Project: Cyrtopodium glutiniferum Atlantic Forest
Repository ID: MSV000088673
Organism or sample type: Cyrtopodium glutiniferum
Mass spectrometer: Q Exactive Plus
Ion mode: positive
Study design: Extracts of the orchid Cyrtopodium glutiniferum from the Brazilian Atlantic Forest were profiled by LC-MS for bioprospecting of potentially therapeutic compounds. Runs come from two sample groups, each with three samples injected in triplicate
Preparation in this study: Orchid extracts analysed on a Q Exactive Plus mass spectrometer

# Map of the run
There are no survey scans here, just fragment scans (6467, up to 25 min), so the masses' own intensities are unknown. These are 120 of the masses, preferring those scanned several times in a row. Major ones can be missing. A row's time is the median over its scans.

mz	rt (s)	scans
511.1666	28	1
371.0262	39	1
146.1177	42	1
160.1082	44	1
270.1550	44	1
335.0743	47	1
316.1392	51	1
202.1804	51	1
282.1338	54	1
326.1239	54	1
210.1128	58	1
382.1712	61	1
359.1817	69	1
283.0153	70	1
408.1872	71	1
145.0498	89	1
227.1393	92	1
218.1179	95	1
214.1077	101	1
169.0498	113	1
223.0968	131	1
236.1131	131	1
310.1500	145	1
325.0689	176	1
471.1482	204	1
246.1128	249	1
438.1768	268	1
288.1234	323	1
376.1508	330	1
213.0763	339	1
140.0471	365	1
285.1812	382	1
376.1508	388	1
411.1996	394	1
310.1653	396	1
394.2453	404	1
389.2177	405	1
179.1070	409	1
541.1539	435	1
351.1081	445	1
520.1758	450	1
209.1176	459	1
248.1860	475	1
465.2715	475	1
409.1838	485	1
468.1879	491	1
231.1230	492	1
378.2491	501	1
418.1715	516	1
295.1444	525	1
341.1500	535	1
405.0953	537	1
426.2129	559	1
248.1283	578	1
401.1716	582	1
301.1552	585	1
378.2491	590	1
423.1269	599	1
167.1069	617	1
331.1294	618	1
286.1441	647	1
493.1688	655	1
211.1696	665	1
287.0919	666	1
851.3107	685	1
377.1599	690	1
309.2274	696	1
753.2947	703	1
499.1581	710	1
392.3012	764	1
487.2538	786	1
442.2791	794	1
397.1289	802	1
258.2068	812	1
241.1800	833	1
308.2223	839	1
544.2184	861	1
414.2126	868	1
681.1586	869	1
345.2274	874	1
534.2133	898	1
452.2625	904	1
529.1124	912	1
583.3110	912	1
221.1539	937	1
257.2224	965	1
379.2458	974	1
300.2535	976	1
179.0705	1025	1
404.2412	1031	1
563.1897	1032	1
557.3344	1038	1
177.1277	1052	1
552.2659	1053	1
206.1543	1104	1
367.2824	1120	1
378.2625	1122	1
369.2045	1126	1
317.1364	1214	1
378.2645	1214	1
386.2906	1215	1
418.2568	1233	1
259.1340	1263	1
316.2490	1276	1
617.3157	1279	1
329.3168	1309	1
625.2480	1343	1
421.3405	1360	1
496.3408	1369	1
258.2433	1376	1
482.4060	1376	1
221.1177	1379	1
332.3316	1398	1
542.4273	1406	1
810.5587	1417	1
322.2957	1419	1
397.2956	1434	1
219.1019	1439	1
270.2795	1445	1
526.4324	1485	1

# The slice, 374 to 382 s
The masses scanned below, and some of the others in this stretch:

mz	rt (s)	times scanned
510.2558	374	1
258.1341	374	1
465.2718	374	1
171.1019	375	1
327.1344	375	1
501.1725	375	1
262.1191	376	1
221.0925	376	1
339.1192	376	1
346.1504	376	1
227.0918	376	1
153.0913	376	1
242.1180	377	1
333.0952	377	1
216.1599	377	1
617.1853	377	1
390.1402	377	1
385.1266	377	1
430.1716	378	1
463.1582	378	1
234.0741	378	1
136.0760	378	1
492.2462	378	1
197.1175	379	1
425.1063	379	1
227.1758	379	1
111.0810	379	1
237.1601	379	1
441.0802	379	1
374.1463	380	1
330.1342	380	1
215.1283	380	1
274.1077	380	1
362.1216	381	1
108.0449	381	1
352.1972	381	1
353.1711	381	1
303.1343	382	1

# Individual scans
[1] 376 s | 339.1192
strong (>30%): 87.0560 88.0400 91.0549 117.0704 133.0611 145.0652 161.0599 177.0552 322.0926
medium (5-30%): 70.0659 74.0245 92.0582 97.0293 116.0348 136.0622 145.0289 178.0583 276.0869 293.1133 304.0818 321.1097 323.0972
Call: C15H19N2O7+; most likely C15H18N2O7 as [M+H]+. No structure assigned.
Fragment ions:
321.1097 C15H17N2O6+ (loss of H2O)
177.0552 C10H9O3+
161.0599 C10H9O2+
145.0652 C10H9O+
145.0289 C9H5O2+
133.0611 C4H9N2O3+
117.0704 C9H9+
116.0348 C4H6NO3+
97.0293 C5H5O2+
91.0549 C7H7+
88.0400 C3H6NO2+
87.0560 C3H7N2O+
74.0245 C2H4NO2+
70.0659 C4H8N+

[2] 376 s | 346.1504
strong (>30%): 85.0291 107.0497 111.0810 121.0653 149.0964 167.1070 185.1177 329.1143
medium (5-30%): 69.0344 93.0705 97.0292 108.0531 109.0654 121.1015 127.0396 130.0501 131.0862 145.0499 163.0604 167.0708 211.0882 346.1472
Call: C15H24NO8+; most likely C15H20O8 as [M+NH4]+. No structure assigned.
Chance of each structure for C15H20O8 [M+NH4]+:
COC(=O)Cc1ccc(OC2OC(CO)C(O)C(O)C2O)cc1, p=10%
none of these, p=90%
Fragment ions:
346.1472 precursor
185.1177 C10H17O3+
167.1070 C10H15O2+
167.0708 C9H11O3+
163.0604 C6H11O5+
149.0964 C10H13O+
145.0499 C6H9O4+
131.0862 C10H11+
127.0396 C6H7O3+
121.1015 C9H13+
121.0653 C8H9O+
111.0810 C7H11O+
109.0654 C7H9O+
107.0497 C7H7O+
97.0292 C5H5O2+
93.0705 C7H9+
85.0291 C4H5O2+
69.0344 C4H5O+

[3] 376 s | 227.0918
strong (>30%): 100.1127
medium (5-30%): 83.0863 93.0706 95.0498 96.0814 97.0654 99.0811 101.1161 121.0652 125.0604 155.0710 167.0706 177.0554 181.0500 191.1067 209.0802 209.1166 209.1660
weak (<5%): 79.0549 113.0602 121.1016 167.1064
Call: Composition C11H15O5+; not identified further. This scan alone may not settle the call. Some main peaks are unassigned, so the spectrum may be mixed.

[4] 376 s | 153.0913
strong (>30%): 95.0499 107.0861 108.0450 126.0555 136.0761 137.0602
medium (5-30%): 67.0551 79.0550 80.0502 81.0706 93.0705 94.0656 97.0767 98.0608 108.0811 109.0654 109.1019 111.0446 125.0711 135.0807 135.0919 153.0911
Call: C9H13O2+; most likely C9H12O2 as [M+H]+. No structure assigned.

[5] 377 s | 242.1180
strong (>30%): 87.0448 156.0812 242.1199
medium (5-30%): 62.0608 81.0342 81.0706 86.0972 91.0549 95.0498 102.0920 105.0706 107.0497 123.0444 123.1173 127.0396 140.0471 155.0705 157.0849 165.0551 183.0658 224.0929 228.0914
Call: C15H16NO2+; most likely C15H16NO2 as [M]+. No structure assigned.
Fragment ions:
242.1199 precursor
156.0812 C11H10N+ (loss of C4H6O2)
123.0444 C7H7O2+
107.0497 C7H7O+
105.0706 C8H9+
95.0498 C6H7O+
91.0549 C7H7+
87.0448 C4H7O2+
81.0706 C6H9+
81.0342 C5H5O+
62.0608 C2H8NO+

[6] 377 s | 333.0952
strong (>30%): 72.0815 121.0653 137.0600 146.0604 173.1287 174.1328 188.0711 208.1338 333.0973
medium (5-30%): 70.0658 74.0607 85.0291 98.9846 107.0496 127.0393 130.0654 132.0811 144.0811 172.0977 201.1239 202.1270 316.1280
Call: By mass alone: 172.0977 C8H14NO3+, 146.0604 C9H8NO+, 144.0811 C10H10N+, 132.0811 C9H10N+, 130.0654 C9H8N+, 127.0393 C6H7O3+, 121.0653 C8H9O+, 107.0496 C7H7O+, 85.0291 C4H5O2+, 74.0607 C3H8NO+, 72.0815 C4H10N+, 70.0658 C4H8N+.

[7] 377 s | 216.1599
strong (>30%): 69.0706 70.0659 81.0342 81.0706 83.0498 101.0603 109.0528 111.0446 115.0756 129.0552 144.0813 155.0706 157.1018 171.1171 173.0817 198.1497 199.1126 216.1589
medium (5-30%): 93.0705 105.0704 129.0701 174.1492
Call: Mass differences fit H2O to 198.1497, C2H2O to 174.1492. By mass alone: 129.0552 C6H9O3+, 115.0756 C6H11O2+, 101.0603 C5H9O2+, 83.0498 C5H7O+, 81.0706 C6H9+, 70.0659 C4H8N+, 69.0706 C5H9+.

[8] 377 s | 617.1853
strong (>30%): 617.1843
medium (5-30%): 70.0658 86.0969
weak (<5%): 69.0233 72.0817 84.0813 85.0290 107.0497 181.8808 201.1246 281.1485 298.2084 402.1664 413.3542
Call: By mass alone: 107.0497 C7H7O+, 86.0969 C5H12N+, 85.0290 C4H5O2+, 84.0813 C5H10N+, 70.0658 C4H8N+.

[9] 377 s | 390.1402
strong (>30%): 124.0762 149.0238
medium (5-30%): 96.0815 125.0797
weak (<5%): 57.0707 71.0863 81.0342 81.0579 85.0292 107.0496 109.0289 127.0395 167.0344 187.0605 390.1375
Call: Composition C16H24NO10+; not identified further.
Fragment ions:
390.1375 precursor
167.0344 C8H7O4+
149.0238 C8H5O3+
124.0762 C7H10NO+
96.0815 C6H10N+
71.0863 C5H11+

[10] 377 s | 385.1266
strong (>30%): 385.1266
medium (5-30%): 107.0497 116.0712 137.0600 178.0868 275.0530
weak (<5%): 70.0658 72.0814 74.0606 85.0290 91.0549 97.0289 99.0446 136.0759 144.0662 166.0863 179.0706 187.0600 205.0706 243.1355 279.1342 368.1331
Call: By mass alone: 144.0662 C6H10NO3+, 136.0759 C8H10NO+, 116.0712 C5H10NO2+, 107.0497 C7H7O+, 99.0446 C5H7O2+, 97.0289 C5H5O2+, 91.0549 C7H7+, 85.0290 C4H5O2+, 74.0606 C3H8NO+, 72.0814 C4H10N+, 70.0658 C4H8N+.

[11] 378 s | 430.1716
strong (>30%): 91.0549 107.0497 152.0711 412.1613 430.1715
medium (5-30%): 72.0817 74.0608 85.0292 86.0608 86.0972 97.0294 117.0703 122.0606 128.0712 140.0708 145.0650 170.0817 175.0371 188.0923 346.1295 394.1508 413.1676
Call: Composition C19H28NO10+; not identified further.
Fragment ions:
430.1715 precursor
412.1613 C19H26NO9+ (loss of H2O)
394.1508 C19H24NO8+ (loss of 2 H2O)
346.1295 C18H20NO6+
188.0923 C8H14NO4+
170.0817 C8H12NO3+
152.0711 C8H10NO2+
145.0650 C10H9O+
140.0708 C7H10NO2+
128.0712 C6H10NO2+
122.0606 C7H8NO+
117.0703 C9H9+
107.0497 C7H7O+
97.0294 C5H5O2+
91.0549 C7H7+
86.0972 C5H12N+
86.0608 C4H8NO+
85.0292 C4H5O2+
74.0608 C3H8NO+
72.0817 C4H10N+

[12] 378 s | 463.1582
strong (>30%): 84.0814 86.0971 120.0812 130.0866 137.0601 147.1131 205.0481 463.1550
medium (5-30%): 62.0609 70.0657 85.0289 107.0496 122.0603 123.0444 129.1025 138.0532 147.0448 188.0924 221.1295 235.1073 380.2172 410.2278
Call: Tentative formulas, best first: C19H23N6O8+ 0.31. By mass alone: 147.1131 C6H15N2O2+, 130.0866 C6H12NO2+, 129.1025 C6H13N2O+, 123.0444 C7H7O2+, 122.0603 C7H8NO+, 120.0812 C8H10N+, 107.0496 C7H7O+, 86.0971 C5H12N+, 85.0289 C4H5O2+, 84.0814 C5H10N+, 70.0657 C4H8N+.

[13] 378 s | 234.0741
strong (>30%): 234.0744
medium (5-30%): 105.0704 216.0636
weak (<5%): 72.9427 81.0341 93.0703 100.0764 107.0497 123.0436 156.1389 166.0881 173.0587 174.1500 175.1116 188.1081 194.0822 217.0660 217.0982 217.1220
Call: C10H13NNaO4+; most likely C10H13NO4 as [M+Na]+. No structure assigned.
Fragment ions:
234.0744 precursor
216.0636 C10H11NNaO3+ (loss of H2O)
194.0822 C10H12NO3+ (loss of HNaO)
173.0587 C9H10NaO2+ (loss of CH3NO2)
107.0497 C7H7O+
105.0704 C8H9+
100.0764 C5H10NO+
93.0703 C7H9+
81.0341 C5H5O+

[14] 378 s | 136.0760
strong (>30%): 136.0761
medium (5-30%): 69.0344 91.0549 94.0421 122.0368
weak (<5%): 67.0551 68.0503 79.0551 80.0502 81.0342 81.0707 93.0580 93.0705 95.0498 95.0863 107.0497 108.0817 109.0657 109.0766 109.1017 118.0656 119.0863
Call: Composition C8H10NO+; not identified further.
Fragment ions:
136.0761 precursor
118.0656 C8H8N+ (loss of H2O)
109.0657 C7H9O+ (loss of HCN)
108.0817 C7H10N+ (loss of CO)
107.0497 C7H7O+ (loss of CH3N)
95.0498 C6H7O+ (loss of C2H3N)
94.0421 C6H6O+•
93.0705 C7H9+ (loss of HNCO)
91.0549 C7H7+ (loss of CH3NO)
81.0707 C6H9+ (loss of C2HNO)
80.0502 C5H6N+ (loss of C3H4O)
79.0551 C6H7+ (loss of C2H3NO)
69.0344 C4H5O+ (loss of C4H5N)
68.0503 C4H6N+ (loss of C4H4O)
67.0551 C5H7+ (loss of C3H3NO)

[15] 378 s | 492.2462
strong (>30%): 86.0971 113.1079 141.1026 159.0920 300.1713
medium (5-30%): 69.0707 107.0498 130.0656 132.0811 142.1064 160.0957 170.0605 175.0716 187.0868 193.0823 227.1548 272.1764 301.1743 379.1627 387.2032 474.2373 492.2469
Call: C23H34N5O7+; most likely C23H33N5O7 as [M+H]+. No structure assigned. Class: Polypeptides.
Chance of each structure for C23H33N5O7 [M+H]+:
CCC(C)C(N)C(=O)NC(Cc1c[nH]c2ccccc12)C(=O)NC(CO)C(=O)NC(CO)C(=O)O (in silico), p=17%
none of these, p=83%
Fragment ions:
492.2469 precursor
474.2373 C23H32N5O6+ (loss of H2O)
379.1627 C17H23N4O6+
300.1713 C17H22N3O2+
272.1764 C16H22N3O+
227.1548 C15H19N2+
193.0823 C6H13N2O5+
187.0868 C11H11N2O+
175.0716 C6H11N2O4+
170.0605 C11H8NO+
159.0920 C10H11N2+
141.1026 C7H13N2O+
132.0811 C9H10N+
130.0656 C9H8N+
113.1079 C6H13N2+
107.0498 C7H7O+
86.0971 C5H12N+
69.0707 C5H9+

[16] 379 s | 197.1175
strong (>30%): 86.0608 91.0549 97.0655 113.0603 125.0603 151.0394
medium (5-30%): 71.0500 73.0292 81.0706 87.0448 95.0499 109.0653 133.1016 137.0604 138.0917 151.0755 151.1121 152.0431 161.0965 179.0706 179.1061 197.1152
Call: C11H17O3+; most likely C11H16O3 as [M+H]+. No structure assigned.
Fragment ions:
161.0965 C11H13O+ (loss of 2 H2O)
151.1121 C10H15O+ (loss of CH2O2)
151.0755 C9H11O2+ (loss of C2H6O)
137.0604 C8H9O2+ (loss of C3H8O)
133.1016 C10H13+ (loss of CH2O2 + H2O)
125.0603 C7H9O2+ (loss of C4H8O)
113.0603 C6H9O2+ (loss of C5H8O)
109.0653 C7H9O+ (loss of C4H8O2)
97.0655 C6H9O+
95.0499 C6H7O+
91.0549 C7H7+
87.0448 C4H7O2+
81.0706 C6H9+
73.0292 C3H5O2+
71.0500 C4H7O+

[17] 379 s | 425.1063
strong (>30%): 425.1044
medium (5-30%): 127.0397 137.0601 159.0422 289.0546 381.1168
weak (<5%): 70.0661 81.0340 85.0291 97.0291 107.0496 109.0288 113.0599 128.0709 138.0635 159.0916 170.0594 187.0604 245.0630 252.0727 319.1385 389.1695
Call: Mass differences fit CO2 to 381.1168. By mass alone: 128.0709 C6H10NO2+, 127.0397 C6H7O3+, 113.0599 C6H9O2+, 109.0288 C6H5O2+, 107.0496 C7H7O+, 97.0291 C5H5O2+, 85.0291 C4H5O2+, 81.0340 C5H5O+.

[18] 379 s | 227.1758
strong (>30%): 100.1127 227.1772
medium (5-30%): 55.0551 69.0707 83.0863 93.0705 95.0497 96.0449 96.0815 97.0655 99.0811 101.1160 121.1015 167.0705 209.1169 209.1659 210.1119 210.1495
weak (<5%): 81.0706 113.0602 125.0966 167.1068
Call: Ion formula probably C12H23N2O2+.
Fragment ions:
227.1772 precursor
210.1495 C12H20NO2+ (loss of NH3)
209.1659 C12H21N2O+ (loss of H2O)
167.1068 C10H15O2+ (loss of C2H8N2)
125.0966 C8H13O+
121.1015 C9H13+
113.0602 C6H9O2+
100.1127 C6H14N+
99.0811 C6H11O+
97.0655 C6H9O+
96.0815 C6H10N+
96.0449 C5H6NO+
95.0497 C6H7O+
93.0705 C7H9+
83.0863 C6H11+
81.0706 C6H9+
69.0707 C5H9+
55.0551 C4H7+

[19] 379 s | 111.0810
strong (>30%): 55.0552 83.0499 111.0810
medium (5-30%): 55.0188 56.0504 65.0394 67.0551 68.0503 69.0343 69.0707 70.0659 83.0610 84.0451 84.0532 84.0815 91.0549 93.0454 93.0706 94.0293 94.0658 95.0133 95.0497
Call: Mass differences fit H2O to 93.0706, C2H4 to 83.0499, C3H6 to 69.0343, C4H8 to 55.0188. By mass alone: 95.0497 C6H7O+, 93.0706 C7H9+, 83.0610 C4H7N2+, 83.0499 C5H7O+, 70.0659 C4H8N+.

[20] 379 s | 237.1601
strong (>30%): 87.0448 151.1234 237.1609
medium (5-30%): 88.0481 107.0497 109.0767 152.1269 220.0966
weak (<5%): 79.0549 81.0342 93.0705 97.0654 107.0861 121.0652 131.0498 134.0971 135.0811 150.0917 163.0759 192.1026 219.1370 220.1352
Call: Ion formula probably C13H21N2O2+.
Fragment ions:
237.1609 precursor
151.1234 C9H15N2+ (loss of C4H6O2)
150.0917 C9H12NO+ (loss of C4H9NO)
121.0652 C8H9O+
109.0767 C6H9N2+
107.0497 C7H7O+
87.0448 C4H7O2+

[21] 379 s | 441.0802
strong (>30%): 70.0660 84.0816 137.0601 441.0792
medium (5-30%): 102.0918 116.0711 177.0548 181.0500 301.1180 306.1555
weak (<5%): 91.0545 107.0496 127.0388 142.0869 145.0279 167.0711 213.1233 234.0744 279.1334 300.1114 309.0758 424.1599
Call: By mass alone: 167.0711 C9H11O3+, 142.0869 C7H12NO2+, 116.0711 C5H10NO2+, 107.0496 C7H7O+, 102.0918 C5H12NO+, 84.0816 C5H10N+.

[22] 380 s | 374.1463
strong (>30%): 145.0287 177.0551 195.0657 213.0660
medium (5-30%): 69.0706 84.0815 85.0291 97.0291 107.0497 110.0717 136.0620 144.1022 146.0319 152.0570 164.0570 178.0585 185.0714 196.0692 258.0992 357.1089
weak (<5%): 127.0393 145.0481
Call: C16H24NO9+; most likely C16H20O9 as [M+NH4]+. No structure assigned.
Fragment ions:
258.0992 C11H16NO6+
195.0657 C10H11O4+
177.0551 C10H9O3+
164.0570 C5H10NO5+
152.0570 C4H10NO5+
145.0287 C9H5O2+
127.0393 C6H7O3+
107.0497 C7H7O+
97.0291 C5H5O2+
85.0291 C4H5O2+
69.0706 C5H9+

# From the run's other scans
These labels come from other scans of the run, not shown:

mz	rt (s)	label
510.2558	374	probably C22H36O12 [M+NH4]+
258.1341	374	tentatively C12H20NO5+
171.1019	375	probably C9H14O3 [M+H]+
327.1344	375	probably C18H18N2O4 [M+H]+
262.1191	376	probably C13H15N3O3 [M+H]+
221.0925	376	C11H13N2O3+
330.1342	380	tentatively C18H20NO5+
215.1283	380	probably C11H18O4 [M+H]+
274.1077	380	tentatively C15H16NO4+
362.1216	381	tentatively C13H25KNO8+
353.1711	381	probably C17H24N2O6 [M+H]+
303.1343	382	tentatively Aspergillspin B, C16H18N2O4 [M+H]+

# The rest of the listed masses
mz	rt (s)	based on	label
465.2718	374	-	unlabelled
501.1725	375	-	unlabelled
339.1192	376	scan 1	probably C15H18N2O7 [M+H]+
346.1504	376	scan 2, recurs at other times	probably C15H20O8 [M+NH4]+ (perhaps background, or a peak's tail)
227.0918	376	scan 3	probably C11H15O5+ (the spectrum may be mixed)
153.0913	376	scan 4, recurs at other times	probably C9H12O2 [M+H]+ (perhaps background, or a peak's tail)
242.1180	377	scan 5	probably C15H16NO2 [M]+
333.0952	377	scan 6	unlabelled
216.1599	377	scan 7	unlabelled
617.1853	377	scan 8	unlabelled
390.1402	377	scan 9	C16H24NO10+
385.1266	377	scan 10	unlabelled
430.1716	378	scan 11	C19H28NO10+
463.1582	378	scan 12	unlabelled
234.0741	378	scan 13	probably C10H13NO4 [M+Na]+
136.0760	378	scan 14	C8H10NO+
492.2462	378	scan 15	probably C23H33N5O7 [M+H]+
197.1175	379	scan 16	probably C11H16O3 [M+H]+
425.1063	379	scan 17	unlabelled
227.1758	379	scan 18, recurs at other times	tentatively C12H23N2O2+ (perhaps background, or a peak's tail)
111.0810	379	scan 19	unlabelled
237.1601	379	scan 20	tentatively C13H21N2O2+
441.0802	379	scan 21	unlabelled
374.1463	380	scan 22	probably C16H20O9 [M+NH4]+
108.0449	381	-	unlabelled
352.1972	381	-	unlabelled